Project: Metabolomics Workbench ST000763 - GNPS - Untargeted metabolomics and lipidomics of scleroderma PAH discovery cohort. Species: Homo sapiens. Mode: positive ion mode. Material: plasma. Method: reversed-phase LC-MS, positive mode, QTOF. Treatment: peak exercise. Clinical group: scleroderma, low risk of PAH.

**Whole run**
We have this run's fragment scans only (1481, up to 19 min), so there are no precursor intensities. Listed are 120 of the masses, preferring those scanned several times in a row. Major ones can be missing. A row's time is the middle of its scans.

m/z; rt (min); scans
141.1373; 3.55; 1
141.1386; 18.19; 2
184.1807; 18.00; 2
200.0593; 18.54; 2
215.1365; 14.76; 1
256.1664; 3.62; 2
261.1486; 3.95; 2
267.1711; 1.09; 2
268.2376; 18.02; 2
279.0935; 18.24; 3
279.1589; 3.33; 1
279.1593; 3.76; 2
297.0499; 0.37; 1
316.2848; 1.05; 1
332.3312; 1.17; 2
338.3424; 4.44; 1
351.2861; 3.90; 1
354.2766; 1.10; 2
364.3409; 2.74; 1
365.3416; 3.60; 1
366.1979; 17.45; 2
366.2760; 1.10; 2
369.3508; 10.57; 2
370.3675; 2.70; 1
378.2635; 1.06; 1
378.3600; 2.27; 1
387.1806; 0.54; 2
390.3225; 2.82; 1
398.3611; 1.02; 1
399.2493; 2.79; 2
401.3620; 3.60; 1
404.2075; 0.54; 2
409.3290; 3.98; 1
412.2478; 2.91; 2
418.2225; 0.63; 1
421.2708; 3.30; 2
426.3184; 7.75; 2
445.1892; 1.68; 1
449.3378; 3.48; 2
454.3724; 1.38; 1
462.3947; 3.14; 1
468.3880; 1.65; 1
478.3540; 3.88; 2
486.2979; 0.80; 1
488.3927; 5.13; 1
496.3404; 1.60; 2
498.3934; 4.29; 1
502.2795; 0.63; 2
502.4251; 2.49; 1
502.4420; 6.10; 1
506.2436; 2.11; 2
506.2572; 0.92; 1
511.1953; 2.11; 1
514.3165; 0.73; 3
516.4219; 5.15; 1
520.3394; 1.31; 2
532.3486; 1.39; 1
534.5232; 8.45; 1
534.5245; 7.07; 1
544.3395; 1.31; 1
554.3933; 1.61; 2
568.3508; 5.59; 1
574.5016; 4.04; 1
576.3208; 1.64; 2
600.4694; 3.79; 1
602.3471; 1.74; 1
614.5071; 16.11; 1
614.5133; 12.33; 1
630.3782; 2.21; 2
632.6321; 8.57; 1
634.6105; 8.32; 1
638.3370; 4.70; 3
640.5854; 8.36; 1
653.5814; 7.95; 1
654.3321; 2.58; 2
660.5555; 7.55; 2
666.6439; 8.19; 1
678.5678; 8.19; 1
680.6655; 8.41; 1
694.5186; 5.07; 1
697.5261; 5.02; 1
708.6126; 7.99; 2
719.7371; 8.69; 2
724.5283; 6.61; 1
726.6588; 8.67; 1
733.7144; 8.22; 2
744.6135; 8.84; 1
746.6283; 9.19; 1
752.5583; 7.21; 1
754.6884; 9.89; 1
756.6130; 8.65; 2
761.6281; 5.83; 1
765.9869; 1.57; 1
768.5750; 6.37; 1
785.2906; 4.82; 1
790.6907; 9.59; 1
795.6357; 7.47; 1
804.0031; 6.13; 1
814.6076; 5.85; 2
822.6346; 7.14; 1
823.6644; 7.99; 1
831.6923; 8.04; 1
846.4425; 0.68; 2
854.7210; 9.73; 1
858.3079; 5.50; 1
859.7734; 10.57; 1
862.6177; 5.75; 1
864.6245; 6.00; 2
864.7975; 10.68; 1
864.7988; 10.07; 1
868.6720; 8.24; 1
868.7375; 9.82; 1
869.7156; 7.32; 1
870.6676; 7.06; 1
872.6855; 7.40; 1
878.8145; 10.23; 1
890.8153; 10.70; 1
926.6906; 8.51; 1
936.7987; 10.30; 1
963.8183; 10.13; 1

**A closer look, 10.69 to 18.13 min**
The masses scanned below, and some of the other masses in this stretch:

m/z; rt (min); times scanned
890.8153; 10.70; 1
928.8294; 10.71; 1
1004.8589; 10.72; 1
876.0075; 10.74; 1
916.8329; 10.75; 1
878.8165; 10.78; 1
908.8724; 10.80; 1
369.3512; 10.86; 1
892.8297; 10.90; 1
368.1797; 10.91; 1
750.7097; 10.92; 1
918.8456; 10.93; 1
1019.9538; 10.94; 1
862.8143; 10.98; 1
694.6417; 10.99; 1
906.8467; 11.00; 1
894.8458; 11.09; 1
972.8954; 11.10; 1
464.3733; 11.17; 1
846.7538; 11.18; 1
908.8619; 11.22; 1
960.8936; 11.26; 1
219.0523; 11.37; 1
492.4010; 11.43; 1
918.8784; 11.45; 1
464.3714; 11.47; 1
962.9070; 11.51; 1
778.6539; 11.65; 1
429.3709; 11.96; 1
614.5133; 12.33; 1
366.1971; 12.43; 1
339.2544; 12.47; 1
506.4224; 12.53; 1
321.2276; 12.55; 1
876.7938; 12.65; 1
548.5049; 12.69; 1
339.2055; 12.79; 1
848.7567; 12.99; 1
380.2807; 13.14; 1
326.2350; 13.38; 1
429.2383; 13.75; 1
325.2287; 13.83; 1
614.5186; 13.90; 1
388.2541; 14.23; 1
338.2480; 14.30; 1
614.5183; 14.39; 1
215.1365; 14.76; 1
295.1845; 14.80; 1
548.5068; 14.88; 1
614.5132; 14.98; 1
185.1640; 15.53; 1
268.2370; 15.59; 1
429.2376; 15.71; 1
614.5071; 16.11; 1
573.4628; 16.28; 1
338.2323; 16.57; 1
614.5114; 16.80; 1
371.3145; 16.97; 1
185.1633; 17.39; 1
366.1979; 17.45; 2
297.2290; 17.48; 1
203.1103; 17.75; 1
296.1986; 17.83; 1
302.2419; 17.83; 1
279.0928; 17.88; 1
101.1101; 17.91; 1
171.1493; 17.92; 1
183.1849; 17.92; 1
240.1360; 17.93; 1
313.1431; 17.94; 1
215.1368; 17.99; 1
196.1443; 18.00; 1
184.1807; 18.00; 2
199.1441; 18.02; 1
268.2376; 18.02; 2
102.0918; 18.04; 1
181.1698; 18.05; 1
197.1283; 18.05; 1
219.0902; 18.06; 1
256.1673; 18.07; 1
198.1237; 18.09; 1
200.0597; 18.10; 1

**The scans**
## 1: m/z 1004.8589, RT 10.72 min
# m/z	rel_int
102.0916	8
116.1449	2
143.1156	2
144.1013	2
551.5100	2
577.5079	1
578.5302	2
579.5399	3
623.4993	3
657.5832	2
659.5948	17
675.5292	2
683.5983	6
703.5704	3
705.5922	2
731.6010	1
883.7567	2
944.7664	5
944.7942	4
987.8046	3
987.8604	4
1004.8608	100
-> Ion formula C65H114NO6+; adduct and structure open. Likely class: Glycerolipids.
Peak formulas, by exact mass:
- m/z 578.5302 C40H68NO+
- m/z 579.5399 C40H69NO+•
- m/z 657.5832 C43H77O4+
- m/z 659.5948 C43H79O4+
- m/z 683.5983 C45H79O4+
- m/z 703.5704 C47H75O4+
- m/z 731.6010 C49H79O4+
- m/z 987.8604 C65H113NO5+•
- m/z 1004.8608 C65H114NO6+ (precursor)

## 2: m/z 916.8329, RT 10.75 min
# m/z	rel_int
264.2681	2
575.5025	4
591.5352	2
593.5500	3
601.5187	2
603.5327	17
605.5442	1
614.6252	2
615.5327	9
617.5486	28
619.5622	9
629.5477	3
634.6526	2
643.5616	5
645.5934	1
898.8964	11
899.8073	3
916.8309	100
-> [M+NH4]+ of TG 55:3, C58H106O6 (rule-based lipid annotation).
Peak formulas, by exact mass:
- m/z 264.2681 C18H34N+
- m/z 575.5025 C37H67O4+
- m/z 591.5352 C38H71O4+
- m/z 593.5500 C38H73O4+
- m/z 601.5187 C39H69O4+
- m/z 603.5327 C39H71O4+
- m/z 614.6252 C42H80NO+
- m/z 615.5327 C40H71O4+
- m/z 617.5486 C40H73O4+
- m/z 629.5477 C41H73O4+
- m/z 634.6526 C42H84NO2+
- m/z 899.8073 C58H107O6+
- m/z 916.8309 C58H110NO6+ (precursor)

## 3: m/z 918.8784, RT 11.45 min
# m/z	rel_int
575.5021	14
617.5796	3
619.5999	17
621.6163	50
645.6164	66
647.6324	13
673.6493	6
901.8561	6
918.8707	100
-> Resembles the [M+NH4]+ spectrum of TG 58:2 (m/z 960.8954); the precursor differs by -C2H2O. That gives C59H112O5 ([M+NH4]+). The scaffold is a hypothesis.
Peak formulas, by exact mass:
- m/z 619.5999 C41H79O3+
- m/z 621.6163 C41H81O3+
- m/z 645.6164 C43H81O3+
- m/z 647.6324 C43H83O3+
- m/z 673.6493 C45H85O3+

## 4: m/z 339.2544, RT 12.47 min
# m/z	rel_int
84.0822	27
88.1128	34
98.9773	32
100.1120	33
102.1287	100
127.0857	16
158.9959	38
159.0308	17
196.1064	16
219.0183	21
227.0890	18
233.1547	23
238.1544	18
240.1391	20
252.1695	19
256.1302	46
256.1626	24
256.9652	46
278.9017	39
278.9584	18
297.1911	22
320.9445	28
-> Low-mass fragments fit 102.1287 C6H16N+, 100.1120 C6H14N+, 88.1128 C5H14N+.

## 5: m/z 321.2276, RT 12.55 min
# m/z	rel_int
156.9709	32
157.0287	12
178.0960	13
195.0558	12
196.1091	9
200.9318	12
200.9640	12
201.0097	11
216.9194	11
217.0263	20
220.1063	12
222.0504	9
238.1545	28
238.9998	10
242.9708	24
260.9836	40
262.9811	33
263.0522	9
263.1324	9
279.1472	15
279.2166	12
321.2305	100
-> Mass differences fit C2H2O to 279.2166.

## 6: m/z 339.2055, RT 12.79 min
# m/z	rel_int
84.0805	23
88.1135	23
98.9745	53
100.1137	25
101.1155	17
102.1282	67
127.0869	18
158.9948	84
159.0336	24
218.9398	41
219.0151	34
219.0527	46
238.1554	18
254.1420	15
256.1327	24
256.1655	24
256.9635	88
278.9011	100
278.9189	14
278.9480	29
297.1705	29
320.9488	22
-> Low-mass fragments fit 102.1282 C6H16N+, 84.0805 C5H10N+.

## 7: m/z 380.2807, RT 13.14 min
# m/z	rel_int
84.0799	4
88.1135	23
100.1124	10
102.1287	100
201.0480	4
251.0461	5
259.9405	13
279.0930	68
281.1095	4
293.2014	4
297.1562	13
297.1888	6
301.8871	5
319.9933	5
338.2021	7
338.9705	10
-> Low-mass fragments fit 102.1287 C6H16N+, 100.1124 C6H14N+.

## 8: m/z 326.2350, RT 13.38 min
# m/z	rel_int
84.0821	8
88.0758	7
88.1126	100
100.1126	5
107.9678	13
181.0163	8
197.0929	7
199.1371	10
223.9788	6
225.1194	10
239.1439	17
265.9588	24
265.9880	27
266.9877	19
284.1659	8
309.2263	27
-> Low-mass fragments fit 100.1126 C6H14N+, 88.1126 C5H14N+, 88.0758 C4H10NO+.

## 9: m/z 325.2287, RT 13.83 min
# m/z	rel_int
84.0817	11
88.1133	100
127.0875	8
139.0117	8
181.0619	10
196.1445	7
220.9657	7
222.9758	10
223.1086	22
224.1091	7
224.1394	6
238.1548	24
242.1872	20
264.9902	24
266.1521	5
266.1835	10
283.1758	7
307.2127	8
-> Low-mass fragments fit 127.0875 C6H11N2O+, 88.1133 C5H14N+, 84.0817 C5H10N+.

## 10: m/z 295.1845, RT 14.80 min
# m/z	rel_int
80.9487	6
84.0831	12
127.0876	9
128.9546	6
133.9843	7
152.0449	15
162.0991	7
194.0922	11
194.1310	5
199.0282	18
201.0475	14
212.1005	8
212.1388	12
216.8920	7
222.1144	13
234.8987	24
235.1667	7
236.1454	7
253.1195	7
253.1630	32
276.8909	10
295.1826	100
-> Low-mass fragments fit 127.0876 C6H11N2O+.

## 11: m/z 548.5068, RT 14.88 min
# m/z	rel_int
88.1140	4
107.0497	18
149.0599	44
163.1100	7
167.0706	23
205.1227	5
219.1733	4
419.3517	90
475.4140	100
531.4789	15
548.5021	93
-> [M+NH4]+ of C35H62O3; probably Irganox 1076, CCCCCCCCCCCCCCCCCCOC(=O)CCc1cc(C(C)(C)C)c(O)c(C(C)(C)C)c1 or a near isomer. Likely class: Fatty Acyls.
Peak formulas, by exact mass:
- m/z 107.0497 C7H7O+
- m/z 149.0599 C9H9O2+
- m/z 167.0706 C9H11O3+
- m/z 205.1227 C13H17O2+
- m/z 219.1733 C15H23O+
- m/z 419.3517 C27H47O3+
- m/z 475.4140 C31H55O3+
- m/z 531.4789 C35H63O3+
- m/z 548.5021 C35H66NO3+ (precursor)
Possible structures for C35H62O3 [M+NH4]+ (probability):
- Irganox 1076, CCCCCCCCCCCCCCCCCCOC(=O)CCc1cc(C(C)(C)C)c(O)c(C(C)(C)C)c1, p=0.41
- other, p=0.59

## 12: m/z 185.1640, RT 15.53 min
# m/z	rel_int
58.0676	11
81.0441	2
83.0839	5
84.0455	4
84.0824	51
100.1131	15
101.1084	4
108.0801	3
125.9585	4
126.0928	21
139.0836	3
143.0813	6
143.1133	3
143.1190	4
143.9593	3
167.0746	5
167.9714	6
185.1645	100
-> Tentative composition C10H21N2O+. The call may need more than this one scan.

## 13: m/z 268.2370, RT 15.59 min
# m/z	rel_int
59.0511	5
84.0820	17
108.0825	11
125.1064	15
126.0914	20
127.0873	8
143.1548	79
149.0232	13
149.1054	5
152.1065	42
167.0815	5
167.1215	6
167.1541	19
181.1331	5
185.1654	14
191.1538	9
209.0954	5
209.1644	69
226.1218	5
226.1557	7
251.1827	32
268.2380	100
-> Candidate ion formulas, none certain: C15H30N3O+, score 0.15. Mass differences fit C3H9N to 209.1644. Low-mass fragments fit 167.1541 C10H19N2+, 143.1548 C8H19N2+.

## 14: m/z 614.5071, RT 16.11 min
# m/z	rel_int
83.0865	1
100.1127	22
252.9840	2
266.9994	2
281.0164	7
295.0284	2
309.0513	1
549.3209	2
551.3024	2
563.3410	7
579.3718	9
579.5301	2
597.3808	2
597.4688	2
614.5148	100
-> Low-mass fragments fit 100.1127 C6H14N+, 83.0865 C6H11+.

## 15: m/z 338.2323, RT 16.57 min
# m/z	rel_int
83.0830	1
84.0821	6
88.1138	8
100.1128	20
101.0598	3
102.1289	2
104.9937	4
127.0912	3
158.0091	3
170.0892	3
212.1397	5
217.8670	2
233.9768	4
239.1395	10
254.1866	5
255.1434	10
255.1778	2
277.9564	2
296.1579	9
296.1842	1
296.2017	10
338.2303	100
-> Low-mass fragments fit 102.1289 C6H16N+, 100.1128 C6H14N+.

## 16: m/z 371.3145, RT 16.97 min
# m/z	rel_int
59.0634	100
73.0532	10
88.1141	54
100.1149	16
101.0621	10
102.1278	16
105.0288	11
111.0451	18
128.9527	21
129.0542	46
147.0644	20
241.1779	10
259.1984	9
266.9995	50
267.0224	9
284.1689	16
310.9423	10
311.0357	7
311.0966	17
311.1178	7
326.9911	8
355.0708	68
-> Ion formula C22H43O4+; adduct and structure open. This scan alone may not settle the call.

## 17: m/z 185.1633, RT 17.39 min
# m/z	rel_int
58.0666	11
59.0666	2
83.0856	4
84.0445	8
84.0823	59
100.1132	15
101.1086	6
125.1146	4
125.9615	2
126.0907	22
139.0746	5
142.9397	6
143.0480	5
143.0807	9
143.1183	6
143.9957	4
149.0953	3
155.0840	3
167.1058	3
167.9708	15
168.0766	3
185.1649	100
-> Tentative composition C10H21N2O+. This scan alone may not settle the call.

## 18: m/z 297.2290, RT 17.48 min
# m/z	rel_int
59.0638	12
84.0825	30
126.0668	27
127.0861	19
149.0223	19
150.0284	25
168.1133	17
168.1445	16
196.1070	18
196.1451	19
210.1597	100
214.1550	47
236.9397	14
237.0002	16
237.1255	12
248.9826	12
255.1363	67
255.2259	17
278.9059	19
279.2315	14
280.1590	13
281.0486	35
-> Unassigned.

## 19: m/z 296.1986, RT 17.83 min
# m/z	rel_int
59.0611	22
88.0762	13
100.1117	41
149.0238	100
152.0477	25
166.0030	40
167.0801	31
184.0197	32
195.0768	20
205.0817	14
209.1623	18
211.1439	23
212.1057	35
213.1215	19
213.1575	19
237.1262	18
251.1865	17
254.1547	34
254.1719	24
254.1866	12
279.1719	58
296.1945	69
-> Mass differences fit NH3 to 279.1719, C3H9N to 237.1262. Low-mass fragments fit 100.1117 C6H14N+, 88.0762 C4H10NO+, 59.0611 C2H7N2+.

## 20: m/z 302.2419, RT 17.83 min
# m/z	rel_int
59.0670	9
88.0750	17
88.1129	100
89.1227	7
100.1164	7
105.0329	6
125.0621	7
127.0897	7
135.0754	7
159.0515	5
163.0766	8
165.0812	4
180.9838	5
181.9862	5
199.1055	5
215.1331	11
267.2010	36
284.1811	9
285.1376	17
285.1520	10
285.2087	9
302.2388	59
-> Low-mass fragments fit 88.1129 C5H14N+, 88.0750 C4H10NO+.

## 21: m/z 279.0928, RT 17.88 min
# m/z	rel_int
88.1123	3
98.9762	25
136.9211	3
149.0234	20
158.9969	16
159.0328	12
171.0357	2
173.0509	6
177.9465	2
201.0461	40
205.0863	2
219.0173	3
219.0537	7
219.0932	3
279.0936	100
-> [M+H]+ of C18H15OP: Triphenylphosphine oxide, O=P(c1ccccc1)(c1ccccc1)c1ccccc1, or an isomer much like it.

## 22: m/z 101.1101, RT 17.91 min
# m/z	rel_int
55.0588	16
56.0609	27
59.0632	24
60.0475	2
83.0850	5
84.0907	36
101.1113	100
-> Mass differences fit C3H6 to 59.0632.

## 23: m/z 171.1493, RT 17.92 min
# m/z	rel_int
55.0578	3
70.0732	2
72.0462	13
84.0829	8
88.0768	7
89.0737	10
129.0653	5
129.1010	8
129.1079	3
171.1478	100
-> Low-mass fragments fit 88.0768 C4H10NO+.

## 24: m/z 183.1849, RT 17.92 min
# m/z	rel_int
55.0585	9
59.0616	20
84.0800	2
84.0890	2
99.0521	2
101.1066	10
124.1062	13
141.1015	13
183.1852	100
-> Tentative composition C11H23N2+. This scan alone may not settle the call.

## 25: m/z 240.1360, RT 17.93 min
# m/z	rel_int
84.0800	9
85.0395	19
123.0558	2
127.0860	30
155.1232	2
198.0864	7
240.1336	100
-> Low-mass fragments fit 85.0395 C3H5N2O+, 84.0800 C5H10N+.

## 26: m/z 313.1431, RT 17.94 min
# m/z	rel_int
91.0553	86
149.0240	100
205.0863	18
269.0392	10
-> [M+H]+ of C19H20O4; probably Benzyl butyl phthalate, CCCCOC(=O)c1ccccc1C(=O)OCc1ccccc1 or a near isomer. Likely class: Benzene and substituted derivatives.
Peak formulas, by exact mass:
- m/z 91.0553 C7H7+
- m/z 149.0240 C8H5O3+
- m/z 205.0863 C12H13O3+
Possible structures for C19H20O4 [M+H]+ (probability):
- Benzyl butyl phthalate, CCCCOC(=O)c1ccccc1C(=O)OCc1ccccc1, p=0.45
- other, p=0.55

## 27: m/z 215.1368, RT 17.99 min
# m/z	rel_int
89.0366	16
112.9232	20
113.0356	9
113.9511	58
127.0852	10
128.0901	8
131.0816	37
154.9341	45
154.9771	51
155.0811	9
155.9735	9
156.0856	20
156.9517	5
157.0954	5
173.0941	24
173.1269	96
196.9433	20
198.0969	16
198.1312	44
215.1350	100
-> Mass differences fit C2H2O to 173.1269.

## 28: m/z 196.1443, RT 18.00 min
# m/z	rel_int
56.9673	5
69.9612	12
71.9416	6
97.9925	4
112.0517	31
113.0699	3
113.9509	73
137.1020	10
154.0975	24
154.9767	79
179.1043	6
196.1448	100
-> Tentative composition C10H18N3O+. Another ion of the same compound would help confirm this.

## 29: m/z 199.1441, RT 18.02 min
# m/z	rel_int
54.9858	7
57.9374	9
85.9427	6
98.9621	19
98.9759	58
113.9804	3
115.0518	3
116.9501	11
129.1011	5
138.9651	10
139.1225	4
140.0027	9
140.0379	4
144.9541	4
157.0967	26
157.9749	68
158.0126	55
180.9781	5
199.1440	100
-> Mass differences fit C3H6 to 157.0967. Low-mass fragments fit 139.1225 C8H15N2+.

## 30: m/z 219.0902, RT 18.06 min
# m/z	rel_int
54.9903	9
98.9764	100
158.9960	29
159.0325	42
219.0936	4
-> Likely metal adduct ion.

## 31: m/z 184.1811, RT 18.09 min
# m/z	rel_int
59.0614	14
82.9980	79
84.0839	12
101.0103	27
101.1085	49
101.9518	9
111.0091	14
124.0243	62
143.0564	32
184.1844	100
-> Low-mass fragments fit 101.1085 C5H13N2+, 59.0614 C2H7N2+.

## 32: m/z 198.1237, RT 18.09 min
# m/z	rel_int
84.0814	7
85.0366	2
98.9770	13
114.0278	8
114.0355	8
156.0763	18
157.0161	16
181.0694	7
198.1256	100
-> Mass differences fit C3H6 to 156.0763. Low-mass fragments fit 156.0763 C6H10N3O2+, 84.0814 C5H10N+.

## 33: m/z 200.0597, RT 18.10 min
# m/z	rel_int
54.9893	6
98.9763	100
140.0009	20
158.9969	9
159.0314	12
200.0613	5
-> Probably not a sample metabolite as such: calcium adduct ion, CaC7H14NO3+.

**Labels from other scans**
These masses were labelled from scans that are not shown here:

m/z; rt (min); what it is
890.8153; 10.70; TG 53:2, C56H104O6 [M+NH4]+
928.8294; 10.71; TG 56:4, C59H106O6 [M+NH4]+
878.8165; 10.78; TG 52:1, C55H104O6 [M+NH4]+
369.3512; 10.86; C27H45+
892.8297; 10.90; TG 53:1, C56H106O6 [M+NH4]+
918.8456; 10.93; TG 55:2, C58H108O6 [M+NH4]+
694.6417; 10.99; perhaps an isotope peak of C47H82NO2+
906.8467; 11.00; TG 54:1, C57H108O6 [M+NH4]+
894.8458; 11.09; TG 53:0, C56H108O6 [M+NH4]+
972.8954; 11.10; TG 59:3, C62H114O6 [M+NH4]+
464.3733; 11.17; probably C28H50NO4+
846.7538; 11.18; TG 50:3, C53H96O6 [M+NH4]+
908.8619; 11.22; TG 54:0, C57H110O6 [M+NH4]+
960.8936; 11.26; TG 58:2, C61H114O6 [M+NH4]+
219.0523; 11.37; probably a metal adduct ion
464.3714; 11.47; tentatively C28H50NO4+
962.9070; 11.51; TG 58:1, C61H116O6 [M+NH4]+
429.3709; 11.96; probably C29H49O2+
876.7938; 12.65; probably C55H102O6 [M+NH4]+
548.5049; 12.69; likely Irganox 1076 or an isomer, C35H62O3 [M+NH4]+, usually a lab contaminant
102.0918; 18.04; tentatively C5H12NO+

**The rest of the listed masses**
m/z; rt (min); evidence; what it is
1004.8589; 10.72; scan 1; C65H114NO6+
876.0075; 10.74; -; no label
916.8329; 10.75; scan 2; TG 55:3, C58H106O6 [M+NH4]+
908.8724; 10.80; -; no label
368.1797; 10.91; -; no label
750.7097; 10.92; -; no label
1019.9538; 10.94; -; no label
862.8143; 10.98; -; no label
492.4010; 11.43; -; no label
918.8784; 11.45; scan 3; probably C59H112O5 [M+NH4]+
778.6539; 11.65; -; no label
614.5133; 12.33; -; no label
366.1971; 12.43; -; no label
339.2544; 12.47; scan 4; no label
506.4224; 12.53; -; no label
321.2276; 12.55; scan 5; no label
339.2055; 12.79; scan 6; no label
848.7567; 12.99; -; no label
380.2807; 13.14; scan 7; no label
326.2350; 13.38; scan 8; no label
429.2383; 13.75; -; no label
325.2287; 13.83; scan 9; no label
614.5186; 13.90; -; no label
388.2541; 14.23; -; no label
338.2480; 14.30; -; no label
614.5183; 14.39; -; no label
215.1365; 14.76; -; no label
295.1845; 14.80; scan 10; no label
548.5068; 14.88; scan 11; likely Irganox 1076 or an isomer, C35H62O3 [M+NH4]+, usually a lab contaminant
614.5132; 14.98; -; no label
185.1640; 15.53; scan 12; tentatively C10H21N2O+
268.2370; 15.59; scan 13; no label
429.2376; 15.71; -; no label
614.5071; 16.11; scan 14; no label
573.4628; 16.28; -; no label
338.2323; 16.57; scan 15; no label
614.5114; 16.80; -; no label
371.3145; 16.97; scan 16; probably C22H43O4+
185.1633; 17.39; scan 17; tentatively C10H21N2O+
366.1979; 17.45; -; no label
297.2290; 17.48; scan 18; no label
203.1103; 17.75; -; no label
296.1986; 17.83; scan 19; no label
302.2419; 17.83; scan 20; no label
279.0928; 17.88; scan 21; likely Triphenylphosphine oxide or an isomer, C18H15OP [M+H]+, usually a lab contaminant
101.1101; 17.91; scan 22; no label
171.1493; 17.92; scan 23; no label
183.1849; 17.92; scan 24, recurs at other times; tentatively C11H23N2+ (perhaps background, or a peak's tail)
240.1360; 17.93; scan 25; no label
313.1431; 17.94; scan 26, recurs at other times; likely Benzyl butyl phthalate or an isomer, C19H20O4 [M+H]+, usually a lab contaminant (perhaps background, or a peak's tail)
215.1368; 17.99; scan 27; no label
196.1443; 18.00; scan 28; tentatively C10H18N3O+
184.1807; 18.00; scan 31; no label
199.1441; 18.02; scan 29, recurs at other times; no label (perhaps background, or a peak's tail)
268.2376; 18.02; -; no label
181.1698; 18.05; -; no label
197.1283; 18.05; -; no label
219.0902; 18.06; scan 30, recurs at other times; probably a metal adduct ion (perhaps background, or a peak's tail)
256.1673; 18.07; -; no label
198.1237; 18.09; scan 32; no label
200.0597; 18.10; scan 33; probably a calcium adduct ion